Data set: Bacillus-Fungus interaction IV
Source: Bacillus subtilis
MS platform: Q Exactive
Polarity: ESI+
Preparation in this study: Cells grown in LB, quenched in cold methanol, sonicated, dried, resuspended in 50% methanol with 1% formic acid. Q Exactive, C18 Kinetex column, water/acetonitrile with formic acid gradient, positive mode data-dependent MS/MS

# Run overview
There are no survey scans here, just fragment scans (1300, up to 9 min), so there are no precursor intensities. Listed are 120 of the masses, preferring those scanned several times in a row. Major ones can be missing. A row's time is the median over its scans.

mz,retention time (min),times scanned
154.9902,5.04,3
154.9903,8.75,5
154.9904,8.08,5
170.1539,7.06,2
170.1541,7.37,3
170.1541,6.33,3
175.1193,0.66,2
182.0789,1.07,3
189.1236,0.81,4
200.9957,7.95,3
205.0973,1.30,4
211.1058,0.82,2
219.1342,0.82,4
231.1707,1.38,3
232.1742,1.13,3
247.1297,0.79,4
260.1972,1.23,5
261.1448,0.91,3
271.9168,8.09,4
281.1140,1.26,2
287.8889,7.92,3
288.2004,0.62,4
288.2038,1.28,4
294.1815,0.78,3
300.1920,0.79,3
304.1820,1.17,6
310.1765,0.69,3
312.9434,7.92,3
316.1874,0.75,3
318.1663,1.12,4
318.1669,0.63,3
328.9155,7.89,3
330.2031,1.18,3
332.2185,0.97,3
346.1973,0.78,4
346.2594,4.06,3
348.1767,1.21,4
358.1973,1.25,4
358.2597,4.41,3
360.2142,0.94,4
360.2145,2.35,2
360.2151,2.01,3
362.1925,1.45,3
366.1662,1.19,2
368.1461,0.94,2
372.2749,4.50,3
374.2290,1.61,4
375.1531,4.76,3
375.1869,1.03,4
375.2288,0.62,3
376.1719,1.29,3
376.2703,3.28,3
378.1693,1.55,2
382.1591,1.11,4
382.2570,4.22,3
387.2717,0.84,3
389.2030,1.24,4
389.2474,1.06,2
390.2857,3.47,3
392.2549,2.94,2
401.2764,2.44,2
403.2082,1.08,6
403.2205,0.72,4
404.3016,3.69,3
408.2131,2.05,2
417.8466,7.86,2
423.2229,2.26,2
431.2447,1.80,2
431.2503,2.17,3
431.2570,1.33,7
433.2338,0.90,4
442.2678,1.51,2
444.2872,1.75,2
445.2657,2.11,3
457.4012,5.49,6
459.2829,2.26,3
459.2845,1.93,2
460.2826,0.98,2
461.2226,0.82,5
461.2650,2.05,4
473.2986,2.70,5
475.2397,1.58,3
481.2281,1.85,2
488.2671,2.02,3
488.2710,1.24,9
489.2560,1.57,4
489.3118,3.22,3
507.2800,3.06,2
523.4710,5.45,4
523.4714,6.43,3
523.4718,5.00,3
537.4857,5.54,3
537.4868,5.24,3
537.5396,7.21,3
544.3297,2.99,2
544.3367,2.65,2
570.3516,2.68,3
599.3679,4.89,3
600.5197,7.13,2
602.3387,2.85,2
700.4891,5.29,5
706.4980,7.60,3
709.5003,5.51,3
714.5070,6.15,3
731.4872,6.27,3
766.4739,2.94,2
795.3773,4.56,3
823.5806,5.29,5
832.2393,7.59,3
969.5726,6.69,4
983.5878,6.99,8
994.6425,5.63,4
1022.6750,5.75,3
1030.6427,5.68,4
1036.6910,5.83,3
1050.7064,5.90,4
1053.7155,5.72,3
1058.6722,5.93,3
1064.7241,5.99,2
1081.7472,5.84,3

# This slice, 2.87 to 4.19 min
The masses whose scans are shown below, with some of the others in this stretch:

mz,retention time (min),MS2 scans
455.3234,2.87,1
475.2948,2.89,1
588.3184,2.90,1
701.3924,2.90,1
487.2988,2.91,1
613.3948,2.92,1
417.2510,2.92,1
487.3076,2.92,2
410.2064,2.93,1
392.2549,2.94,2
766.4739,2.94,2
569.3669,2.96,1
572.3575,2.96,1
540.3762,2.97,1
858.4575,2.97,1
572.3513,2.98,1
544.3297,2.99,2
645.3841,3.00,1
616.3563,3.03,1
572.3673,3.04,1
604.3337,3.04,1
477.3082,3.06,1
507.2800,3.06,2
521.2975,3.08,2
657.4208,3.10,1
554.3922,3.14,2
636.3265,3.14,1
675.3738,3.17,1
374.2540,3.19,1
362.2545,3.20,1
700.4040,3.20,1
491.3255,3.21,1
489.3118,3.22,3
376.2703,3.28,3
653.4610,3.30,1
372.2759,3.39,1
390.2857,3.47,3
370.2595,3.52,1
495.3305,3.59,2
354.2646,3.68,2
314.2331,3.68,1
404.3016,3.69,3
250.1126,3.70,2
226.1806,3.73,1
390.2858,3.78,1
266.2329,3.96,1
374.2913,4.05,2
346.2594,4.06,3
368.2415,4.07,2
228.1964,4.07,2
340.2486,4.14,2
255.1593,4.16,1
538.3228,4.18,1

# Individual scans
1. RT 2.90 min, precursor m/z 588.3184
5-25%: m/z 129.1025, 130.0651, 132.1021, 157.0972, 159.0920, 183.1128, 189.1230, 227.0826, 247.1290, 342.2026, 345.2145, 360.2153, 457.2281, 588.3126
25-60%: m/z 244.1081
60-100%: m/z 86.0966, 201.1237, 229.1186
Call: By mass alone: 159.0920 C10H11N2+, 132.1021 C6H14NO2+, 130.0651 C9H8N+, 129.1025 C6H13N2O+, 86.0966 C5H12N+. Commonly read as 130.0651 (indole methylene), 86.0966 (leucine or isoleucine immonium), though other structures fit. Candidate ion formulas, none certain: C33H42N5O5+, score 0.13.

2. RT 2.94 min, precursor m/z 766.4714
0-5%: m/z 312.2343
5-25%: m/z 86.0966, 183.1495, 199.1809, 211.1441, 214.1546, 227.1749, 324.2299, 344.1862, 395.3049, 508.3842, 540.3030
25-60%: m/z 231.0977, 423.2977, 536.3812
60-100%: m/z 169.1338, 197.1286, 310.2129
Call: By mass alone: 169.1338 C9H17N2O+, 86.0966 C5H12N+. Commonly read as 86.0966 (leucine or isoleucine immonium), though other structures fit.

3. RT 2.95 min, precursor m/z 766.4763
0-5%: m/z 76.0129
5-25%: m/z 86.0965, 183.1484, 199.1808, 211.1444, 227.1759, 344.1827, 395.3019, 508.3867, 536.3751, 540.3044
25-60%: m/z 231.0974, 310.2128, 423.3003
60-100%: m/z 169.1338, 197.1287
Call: By mass alone: 169.1338 C9H17N2O+, 86.0965 C5H12N+. Commonly read as 86.0965 (leucine or isoleucine immonium), though other structures fit.

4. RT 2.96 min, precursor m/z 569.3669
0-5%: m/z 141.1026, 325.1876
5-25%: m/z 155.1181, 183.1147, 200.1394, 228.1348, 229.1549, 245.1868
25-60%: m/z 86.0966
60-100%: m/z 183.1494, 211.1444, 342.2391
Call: Candidate ion formulas, none certain: C27H49N6O7+, score 0.81. The first would be C27H48N6O7 as [M+H]+. Under C27H49N6O7+: fragments: 342.2391 C17H32N3O4+, 245.1868 C12H25N2O3+, 229.1549 C11H21N2O3+, 228.1348 C10H18N3O3+, 211.1444 C11H19N2O2+, 200.1394 C9H18N3O2+, 183.1494 C10H19N2O+, 155.1181 C8H15N2O+, 141.1026 C7H13N2O+, 86.0966 C5H12N+.

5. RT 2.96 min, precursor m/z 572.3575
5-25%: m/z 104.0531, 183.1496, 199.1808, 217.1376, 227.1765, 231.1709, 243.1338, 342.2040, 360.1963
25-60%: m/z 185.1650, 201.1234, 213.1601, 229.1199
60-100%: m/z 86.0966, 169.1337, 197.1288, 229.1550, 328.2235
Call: By mass alone: 86.0966 C5H12N+. Commonly read as 86.0966 (leucine or isoleucine immonium), though other structures fit.

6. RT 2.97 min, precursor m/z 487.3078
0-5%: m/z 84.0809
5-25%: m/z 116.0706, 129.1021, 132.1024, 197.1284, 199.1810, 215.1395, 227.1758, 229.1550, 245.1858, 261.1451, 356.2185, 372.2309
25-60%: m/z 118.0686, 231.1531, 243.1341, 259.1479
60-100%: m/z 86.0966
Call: By mass alone: 132.1024 C6H14NO2+, 116.0706 C5H10NO2+, 86.0966 C5H12N+. Commonly read as 86.0966 (leucine or isoleucine immonium), though other structures fit.

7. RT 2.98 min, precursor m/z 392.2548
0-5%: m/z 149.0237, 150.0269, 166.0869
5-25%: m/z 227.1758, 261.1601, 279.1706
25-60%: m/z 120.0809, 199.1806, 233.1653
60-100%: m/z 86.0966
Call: C21H34N3O4+; most likely C21H33N3O4 as [M+H]+. No structure assigned.
Peaks: 279.1706: C15H23N2O3+; 261.1601: C15H21N2O2+; 233.1653: C14H21N2O+; 227.1758: C12H23N2O2+; 199.1806: C11H23N2O+; 149.0237: C8H5O3+; 120.0809: C8H10N+; 86.0966: C5H12N+
Chance of each structure for C21H33N3O4 [M+H]+: Leu-Leu-Phe, CC(C)CC(N)C(=O)NC(CC(C)C)C(=O)NC(Cc1ccccc1)C(=O)O, p=0.14; Ile-Leu-Phe, CCC(C)C(N)C(=O)NC(CC(C)C)C(=O)NC(Cc1ccccc1)C(=O)O, p=0.05; Ile-Ile-Phe, CCC(C)C(N)C(=O)NC(C(=O)NC(Cc1ccccc1)C(=O)O)C(C)CC, p=0.04; Leu-Ile-Phe, CCC(C)C(NC(=O)C(N)CC(C)C)C(=O)NC(Cc1ccccc1)C(=O)O, p=0.03; something else, p=0.74

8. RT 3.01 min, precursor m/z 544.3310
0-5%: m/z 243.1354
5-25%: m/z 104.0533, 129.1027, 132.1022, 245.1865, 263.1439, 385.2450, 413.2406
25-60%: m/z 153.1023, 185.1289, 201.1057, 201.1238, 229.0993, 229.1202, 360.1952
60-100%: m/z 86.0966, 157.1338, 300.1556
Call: Ion formula probably C25H46N5O8+. A better scan would help confirm this.
Peaks: 413.2406: C19H33N4O6+; 385.2450: C18H33N4O5+; 300.1556: C13H22N3O5+; 263.1439: C19H19O+; 245.1865: C12H25N2O3+; 243.1354: C11H19N2O4+; 229.1202: C13H15N3O+•; 201.1238: C9H17N2O3+; 185.1289: C9H17N2O2+; 157.1338: C8H17N2O+; 153.1023: C8H13N2O+; 132.1022: C6H14NO2+; 129.1027: C6H13N2O+; 86.0966: C5H12N+

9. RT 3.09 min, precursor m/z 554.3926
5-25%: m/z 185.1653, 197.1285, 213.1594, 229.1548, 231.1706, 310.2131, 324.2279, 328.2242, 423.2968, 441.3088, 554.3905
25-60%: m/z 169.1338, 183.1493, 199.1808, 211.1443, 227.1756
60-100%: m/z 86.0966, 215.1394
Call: C28H52N5O6+; most likely C28H51N5O6 as [M+H]+. No structure assigned.
Peaks: 554.3905: C28H52N5O6+ precursor; 441.3088: C22H41N4O5+; 423.2968: C22H39N4O4+; 328.2242: C16H30N3O4+; 324.2279: C17H30N3O3+; 310.2131: C16H28N3O3+; 231.1706: C11H23N2O3+; 229.1548: C11H21N2O3+; 227.1756: C12H23N2O2+; 215.1394: C10H19N2O3+; 213.1594: C11H21N2O2+; 211.1443: C11H19N2O2+; 199.1808: C11H23N2O+; 197.1285: C10H17N2O2+; 185.1653: C10H21N2O+; 183.1493: C10H19N2O+; 169.1338: C9H17N2O+; 86.0966: C5H12N+

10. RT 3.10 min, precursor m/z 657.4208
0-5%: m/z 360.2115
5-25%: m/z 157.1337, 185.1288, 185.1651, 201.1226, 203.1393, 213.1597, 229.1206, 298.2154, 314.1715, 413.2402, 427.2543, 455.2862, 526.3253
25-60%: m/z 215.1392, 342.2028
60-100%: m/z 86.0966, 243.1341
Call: Ion formula probably C31H57N6O9+.
Peaks: 455.2862: C22H39N4O6+; 427.2543: C20H35N4O6+; 413.2402: C19H33N4O6+; 342.2028: C16H28N3O5+; 314.1715: C14H24N3O5+; 243.1341: C11H19N2O4+; 229.1206: C11H13N6+; 215.1392: C10H19N2O3+; 213.1597: C11H21N2O2+; 203.1393: C9H19N2O3+; 185.1651: C10H21N2O+; 185.1288: C9H17N2O2+; 157.1337: C8H17N2O+; 86.0966: C5H12N+

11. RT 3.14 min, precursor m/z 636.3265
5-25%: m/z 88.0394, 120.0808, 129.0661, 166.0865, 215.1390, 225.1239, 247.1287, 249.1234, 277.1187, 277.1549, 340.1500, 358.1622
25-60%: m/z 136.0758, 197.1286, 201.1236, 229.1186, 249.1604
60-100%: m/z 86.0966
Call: By mass alone: 136.0758 C8H10NO+, 129.0661 C5H9N2O2+, 120.0808 C8H10N+, 88.0394 C3H6NO2+, 86.0966 C5H12N+. Commonly read as 136.0758 (tyrosine immonium), 120.0808 (phenylalanine immonium), 86.0966 (leucine or isoleucine immonium), though other structures fit.

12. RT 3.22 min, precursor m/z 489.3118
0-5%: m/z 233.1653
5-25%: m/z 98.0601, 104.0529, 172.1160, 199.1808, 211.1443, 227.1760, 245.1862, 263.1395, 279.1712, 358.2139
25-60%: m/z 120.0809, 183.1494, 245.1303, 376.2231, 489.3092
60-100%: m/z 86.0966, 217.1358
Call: By mass alone: 120.0809 C8H10N+, 86.0966 C5H12N+. Commonly read as 120.0809 (phenylalanine immonium), 86.0966 (leucine or isoleucine immonium), though other structures fit.

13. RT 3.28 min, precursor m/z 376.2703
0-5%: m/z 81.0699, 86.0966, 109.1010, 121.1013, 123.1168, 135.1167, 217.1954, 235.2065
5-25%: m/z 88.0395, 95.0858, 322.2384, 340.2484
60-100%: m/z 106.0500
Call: C19H38NO6+; most likely C19H37NO6 as [M+H]+. No structure assigned.
Peaks: 340.2484: C19H34NO4+ (2 H2O lost); 322.2384: C19H32NO3+ (3 H2O lost); 106.0500: C3H8NO3+; 95.0858: C7H11+; 88.0395: C3H6NO2+; 81.0699: C6H9+
Chance of each structure for C19H37NO6 [M+H]+: O=C(CCCCCCCC(O)CCCCCCCO)NC(CO)C(=O)O (in silico), p=0.09; O=C(CCCCCCCCC(O)CCCCCCO)NC(CO)C(=O)O (in silico), p=0.08; something else, p=0.83

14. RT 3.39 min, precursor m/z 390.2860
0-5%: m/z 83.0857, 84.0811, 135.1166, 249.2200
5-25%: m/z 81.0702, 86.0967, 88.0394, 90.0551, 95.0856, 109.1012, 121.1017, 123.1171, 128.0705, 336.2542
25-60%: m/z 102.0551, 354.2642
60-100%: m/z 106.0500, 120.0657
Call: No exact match. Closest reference: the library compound, CCCCCCCCCCCCCCCC(=O)NC(CCO)C(=O)O ([M+H]+ 358.2952), shifted by +31.9898 (+O2). Likely C20H39NO6, observed as [M+H]+. The formula is firmer than the structure.
Peaks: 354.2642: C20H36NO4+ (2 H2O lost); 123.1171: C9H15+; 120.0657: C4H10NO3+; 109.1012: C8H13+; 106.0500: C3H8NO3+; 102.0551: C4H8NO2+; 95.0856: C7H11+; 88.0394: C3H6NO2+; 83.0857: C6H11+; 81.0702: C6H9+

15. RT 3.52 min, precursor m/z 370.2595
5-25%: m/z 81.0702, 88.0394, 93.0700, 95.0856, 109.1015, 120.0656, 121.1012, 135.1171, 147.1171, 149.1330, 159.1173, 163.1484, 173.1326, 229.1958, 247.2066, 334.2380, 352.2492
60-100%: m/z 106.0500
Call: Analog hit: FA 18:2 amide of serine | [M+H]+ | delta +1.9793 | +O -CH2. That gives C20H35NO5 ([M+H]+). The link is tentative.
Peaks: 352.2492: C20H34NO4+ (H2O lost); 247.2066: C17H27O+; 163.1484: C12H19+; 149.1330: C11H17+; 147.1171: C11H15+; 135.1171: C10H15+; 121.1012: C9H13+; 109.1015: C8H13+; 106.0500: C3H8NO3+; 95.0856: C7H11+; 93.0700: C7H9+; 88.0394: C3H6NO2+; 81.0702: C6H9+

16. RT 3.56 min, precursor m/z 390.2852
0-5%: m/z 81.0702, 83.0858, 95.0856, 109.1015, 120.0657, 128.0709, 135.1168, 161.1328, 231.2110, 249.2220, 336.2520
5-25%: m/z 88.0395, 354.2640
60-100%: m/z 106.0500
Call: C20H40NO6+; most likely C20H39NO6 as [M+H]+. No structure assigned.
Peaks: 354.2640: C20H36NO4+ (2 H2O lost); 336.2520: C20H34NO3+ (3 H2O lost); 106.0500: C3H8NO3+; 95.0856: C7H11+; 88.0395: C3H6NO2+

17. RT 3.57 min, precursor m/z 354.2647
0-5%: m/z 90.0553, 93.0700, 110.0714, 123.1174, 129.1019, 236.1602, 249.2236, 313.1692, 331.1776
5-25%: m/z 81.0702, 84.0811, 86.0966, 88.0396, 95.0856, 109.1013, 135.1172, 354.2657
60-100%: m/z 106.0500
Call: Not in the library, but it fragments like FA 18:2 amide of serine offset by -14.0157 = -CH2. Formula C20H35NO4, [M+H]+. The formula is firmer than the structure.
Peaks: 354.2657: C20H36NO4+ precursor; 135.1172: C10H15+; 123.1174: C9H15+; 109.1013: C8H13+; 106.0500: C3H8NO3+; 95.0856: C7H11+; 93.0700: C7H9+; 88.0396: C3H6NO2+; 81.0702: C6H9+

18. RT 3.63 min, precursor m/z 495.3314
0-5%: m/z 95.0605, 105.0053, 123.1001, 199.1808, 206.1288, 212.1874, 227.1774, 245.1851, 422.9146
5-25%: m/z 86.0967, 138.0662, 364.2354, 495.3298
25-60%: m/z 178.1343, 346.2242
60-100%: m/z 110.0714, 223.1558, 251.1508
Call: C24H43N6O5+; most likely C24H42N6O5 as [M+H]+. No structure assigned.
Peaks: 495.3298: C24H43N6O5+ precursor; 364.2354: C18H30N5O3+; 346.2242: C18H28N5O2+; 251.1508: C12H19N4O2+; 223.1558: C11H19N4O+; 206.1288: C11H16N3O+; 178.1343: C10H16N3+; 138.0662: C6H8N3O+; 110.0714: C5H8N3+; 95.0605: C5H7N2+; 86.0967: C5H12N+

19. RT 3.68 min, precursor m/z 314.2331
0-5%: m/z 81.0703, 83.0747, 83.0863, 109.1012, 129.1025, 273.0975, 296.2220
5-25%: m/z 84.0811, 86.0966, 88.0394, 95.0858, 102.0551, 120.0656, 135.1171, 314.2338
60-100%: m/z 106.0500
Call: The ion is C17H32NO4+. Class: Carboxylic acids and derivatives.
Peaks: 314.2338: C17H32NO4+ precursor; 135.1171: C10H15+; 120.0656: C4H10NO3+; 106.0500: C3H8NO3+; 102.0551: C4H8NO2+; 95.0858: C7H11+; 88.0394: C3H6NO2+; 86.0966: C5H12N+; 84.0811: C5H10N+

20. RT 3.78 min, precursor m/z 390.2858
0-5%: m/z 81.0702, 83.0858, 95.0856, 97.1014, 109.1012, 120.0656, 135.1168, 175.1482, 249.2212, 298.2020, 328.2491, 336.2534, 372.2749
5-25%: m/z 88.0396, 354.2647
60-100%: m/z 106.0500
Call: C20H40NO6+; most likely C20H39NO6 as [M+H]+. No structure assigned.
Peaks: 354.2647: C20H36NO4+ (2 H2O lost); 109.1012: C8H13+; 106.0500: C3H8NO3+; 95.0856: C7H11+; 88.0396: C3H6NO2+; 81.0702: C6H9+

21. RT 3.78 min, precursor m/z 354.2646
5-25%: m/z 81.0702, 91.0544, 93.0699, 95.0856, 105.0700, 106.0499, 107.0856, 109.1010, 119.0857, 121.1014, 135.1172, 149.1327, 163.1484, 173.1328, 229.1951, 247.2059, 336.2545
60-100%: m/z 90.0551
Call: The ion is C20H36NO4+.
Peaks: 336.2545: C20H34NO3+ (H2O lost); 247.2059: C17H27O+; 229.1951: C17H25+; 173.1328: C13H17+; 163.1484: C12H19+; 149.1327: C11H17+; 135.1172: C10H15+; 121.1014: C9H13+; 119.0857: C9H11+; 109.1010: C8H13+; 107.0856: C8H11+; 106.0499: C3H8NO3+; 105.0700: C8H9+; 95.0856: C7H11+; 93.0699: C7H9+; 91.0544: C7H7+; 90.0551: C3H8NO2+; 81.0702: C6H9+

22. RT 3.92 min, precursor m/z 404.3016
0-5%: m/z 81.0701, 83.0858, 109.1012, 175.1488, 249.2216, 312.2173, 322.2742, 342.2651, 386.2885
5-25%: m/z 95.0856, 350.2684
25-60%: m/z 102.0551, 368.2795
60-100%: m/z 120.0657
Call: C21H42NO6+; most likely C21H41NO6 as [M+H]+. No structure assigned.
Peaks: 368.2795: C21H38NO4+ (2 H2O lost); 350.2684: C21H36NO3+ (3 H2O lost); 120.0657: C4H10NO3+; 109.1012: C8H13+; 102.0551: C4H8NO2+; 95.0856: C7H11+

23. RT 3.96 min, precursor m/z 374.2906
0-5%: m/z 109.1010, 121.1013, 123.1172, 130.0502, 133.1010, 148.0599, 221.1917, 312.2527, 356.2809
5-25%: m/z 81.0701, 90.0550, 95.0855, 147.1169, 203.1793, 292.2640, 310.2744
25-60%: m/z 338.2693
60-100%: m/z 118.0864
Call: C20H40NO5+; most likely C20H39NO5 as [M+H]+. No structure assigned.
Peaks: 356.2809: C20H38NO4+ (H2O lost); 338.2693: C20H36NO3+ (2 H2O lost); 312.2527: C18H34NO3+ (C2H6O2 lost); 310.2744: C19H36NO2+ (CH2O2 + H2O lost); 292.2640: C19H34NO+; 203.1793: C15H23+; 148.0599: C5H10NO4+; 147.1169: C11H15+; 118.0864: C5H12NO2+; 109.1010: C8H13+; 95.0855: C7H11+; 90.0550: C3H8NO2+; 81.0701: C6H9+

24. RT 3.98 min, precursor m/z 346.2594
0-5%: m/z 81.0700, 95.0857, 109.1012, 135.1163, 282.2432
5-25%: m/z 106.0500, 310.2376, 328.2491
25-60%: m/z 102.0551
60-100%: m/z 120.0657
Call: C18H36NO5+; most likely C18H35NO5 as [M+H]+. No structure assigned. Class: Carboxylic acids and derivatives.
Peaks: 328.2491: C18H34NO4+ (H2O lost); 310.2376: C18H32NO3+ (2 H2O lost); 120.0657: C4H10NO3+; 106.0500: C3H8NO3+; 102.0551: C4H8NO2+

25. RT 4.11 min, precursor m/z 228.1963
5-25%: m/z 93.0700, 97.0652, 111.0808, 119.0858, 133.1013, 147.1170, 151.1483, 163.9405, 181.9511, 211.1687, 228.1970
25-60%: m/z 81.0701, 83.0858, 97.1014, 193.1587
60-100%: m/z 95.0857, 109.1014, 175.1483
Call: The ion is C13H26NO2+. Class: Fatty Acyls.
Peaks: 228.1970: C13H26NO2+ precursor; 211.1687: C13H23O2+ (NH3 lost); 193.1587: C13H21O+ (H2O + NH3 lost); 175.1483: C13H19+ (2 H2O + NH3 lost); 151.1483: C11H19+ (C2H7NO2 lost); 147.1170: C11H15+; 133.1013: C10H13+; 119.0858: C9H11+; 111.0808: C7H11O+; 109.1014: C8H13+; 97.1014: C7H13+; 97.0652: C6H9O+; 95.0857: C7H11+; 93.0700: C7H9+; 83.0858: C6H11+; 81.0701: C6H9+

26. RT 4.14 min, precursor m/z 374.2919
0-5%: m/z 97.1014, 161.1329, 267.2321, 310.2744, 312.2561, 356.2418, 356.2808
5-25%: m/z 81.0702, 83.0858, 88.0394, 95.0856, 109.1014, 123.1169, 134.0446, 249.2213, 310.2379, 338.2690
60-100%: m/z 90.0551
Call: C20H40NO5+; most likely C20H39NO5 as [M+H]+. No structure assigned. Class: Carboxylic acids and derivatives. A better scan would help confirm this.
Peaks: 356.2808: C20H38NO4+ (H2O lost); 338.2690: C20H36NO3+ (2 H2O lost); 310.2744: C19H36NO2+ (CH2O2 + H2O lost); 310.2379: C18H32NO3+; 267.2321: C17H31O2+; 249.2213: C17H29O+; 134.0446: C4H8NO4+; 123.1169: C9H15+; 109.1014: C8H13+; 97.1014: C7H13+; 95.0856: C7H11+; 90.0551: C3H8NO2+; 88.0394: C3H6NO2+; 83.0858: C6H11+; 81.0702: C6H9+

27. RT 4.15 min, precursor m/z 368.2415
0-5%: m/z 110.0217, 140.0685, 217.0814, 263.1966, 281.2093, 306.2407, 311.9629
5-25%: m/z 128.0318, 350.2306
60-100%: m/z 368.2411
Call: Appears at about the same time as scan 24, and the two masses fit one molecule, C18H35NO5, as [M+H]+ there and [M+Na]+ here. So this ion is probably C18H35NNaO5+.
Peaks: 368.2411: C18H35NNaO5+ precursor; 350.2306: C18H33NNaO4+ (H2O lost); 306.2407: C17H33NNaO2+ (CH2O3 lost); 281.2093: C15H30NaO3+ (C3H5NO2 lost); 140.0685: C5H11NNaO2+; 128.0318: C3H7NNaO3+; 110.0217: C3H5NNaO2+

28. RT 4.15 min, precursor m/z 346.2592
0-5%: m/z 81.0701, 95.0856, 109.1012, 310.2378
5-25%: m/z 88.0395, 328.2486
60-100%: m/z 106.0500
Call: C18H36NO5+; most likely C18H35NO5 as [M+H]+. No structure assigned. Class: Carboxylic acids and derivatives.
Peaks: 328.2486: C18H34NO4+ (H2O lost); 106.0500: C3H8NO3+; 88.0395: C3H6NO2+

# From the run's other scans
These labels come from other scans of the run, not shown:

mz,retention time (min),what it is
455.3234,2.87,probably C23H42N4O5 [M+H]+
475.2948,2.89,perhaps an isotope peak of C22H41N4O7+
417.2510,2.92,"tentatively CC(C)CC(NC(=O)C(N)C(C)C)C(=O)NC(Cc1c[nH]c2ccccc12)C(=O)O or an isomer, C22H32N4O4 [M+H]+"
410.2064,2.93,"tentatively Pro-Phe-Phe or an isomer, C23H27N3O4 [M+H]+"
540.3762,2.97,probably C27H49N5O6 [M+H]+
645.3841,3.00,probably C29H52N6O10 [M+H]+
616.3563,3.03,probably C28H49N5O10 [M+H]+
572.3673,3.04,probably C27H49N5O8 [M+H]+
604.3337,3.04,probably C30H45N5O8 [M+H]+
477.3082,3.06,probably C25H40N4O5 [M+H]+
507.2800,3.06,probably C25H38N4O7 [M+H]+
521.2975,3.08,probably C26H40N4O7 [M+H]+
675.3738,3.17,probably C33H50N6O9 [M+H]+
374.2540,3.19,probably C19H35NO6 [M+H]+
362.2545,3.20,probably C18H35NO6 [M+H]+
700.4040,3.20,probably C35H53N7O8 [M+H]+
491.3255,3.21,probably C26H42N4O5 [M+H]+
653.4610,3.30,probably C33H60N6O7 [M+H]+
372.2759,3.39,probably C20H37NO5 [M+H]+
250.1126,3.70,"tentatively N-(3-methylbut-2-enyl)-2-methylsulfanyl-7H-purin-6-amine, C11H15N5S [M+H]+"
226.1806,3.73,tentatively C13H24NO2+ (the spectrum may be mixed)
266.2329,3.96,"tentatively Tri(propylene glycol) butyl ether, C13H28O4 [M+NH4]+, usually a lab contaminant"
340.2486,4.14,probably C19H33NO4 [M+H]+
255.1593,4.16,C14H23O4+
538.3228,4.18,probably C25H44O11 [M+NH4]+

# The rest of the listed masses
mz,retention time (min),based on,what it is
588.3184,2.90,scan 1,not assigned
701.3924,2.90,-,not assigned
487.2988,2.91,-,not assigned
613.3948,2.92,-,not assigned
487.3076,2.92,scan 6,not assigned
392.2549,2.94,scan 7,probably C21H33N3O4 [M+H]+
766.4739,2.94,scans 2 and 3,not assigned
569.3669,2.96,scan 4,not assigned
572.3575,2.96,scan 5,not assigned
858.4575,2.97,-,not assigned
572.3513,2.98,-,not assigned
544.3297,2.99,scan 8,tentatively C25H46N5O8+
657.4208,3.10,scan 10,tentatively C31H57N6O9+
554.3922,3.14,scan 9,probably C28H51N5O6 [M+H]+
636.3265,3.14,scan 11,not assigned
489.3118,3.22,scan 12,not assigned
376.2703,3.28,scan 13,probably C19H37NO6 [M+H]+
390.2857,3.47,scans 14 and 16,probably C20H39NO6 [M+H]+
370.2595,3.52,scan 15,probably C20H35NO5 [M+H]+
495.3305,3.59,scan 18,probably C24H42N6O5 [M+H]+
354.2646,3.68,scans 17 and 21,probably C20H35NO4 [M+H]+
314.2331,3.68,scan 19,C17H32NO4+
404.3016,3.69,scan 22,probably C21H41NO6 [M+H]+
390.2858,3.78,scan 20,probably C20H39NO6 [M+H]+
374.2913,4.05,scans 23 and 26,probably C20H39NO5 [M+H]+
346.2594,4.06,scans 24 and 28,probably C18H35NO5 [M+H]+
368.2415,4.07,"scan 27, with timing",probably [M+Na]+ of the molecule that gives 346.2594 (C18H35NO5)
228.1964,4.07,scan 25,C13H26NO2+

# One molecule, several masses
- At 4.06 min, 2 masses probably come from one molecule, C18H35NO5: 346.2594 [M+H]+ and 368.2415 [M+Na]+.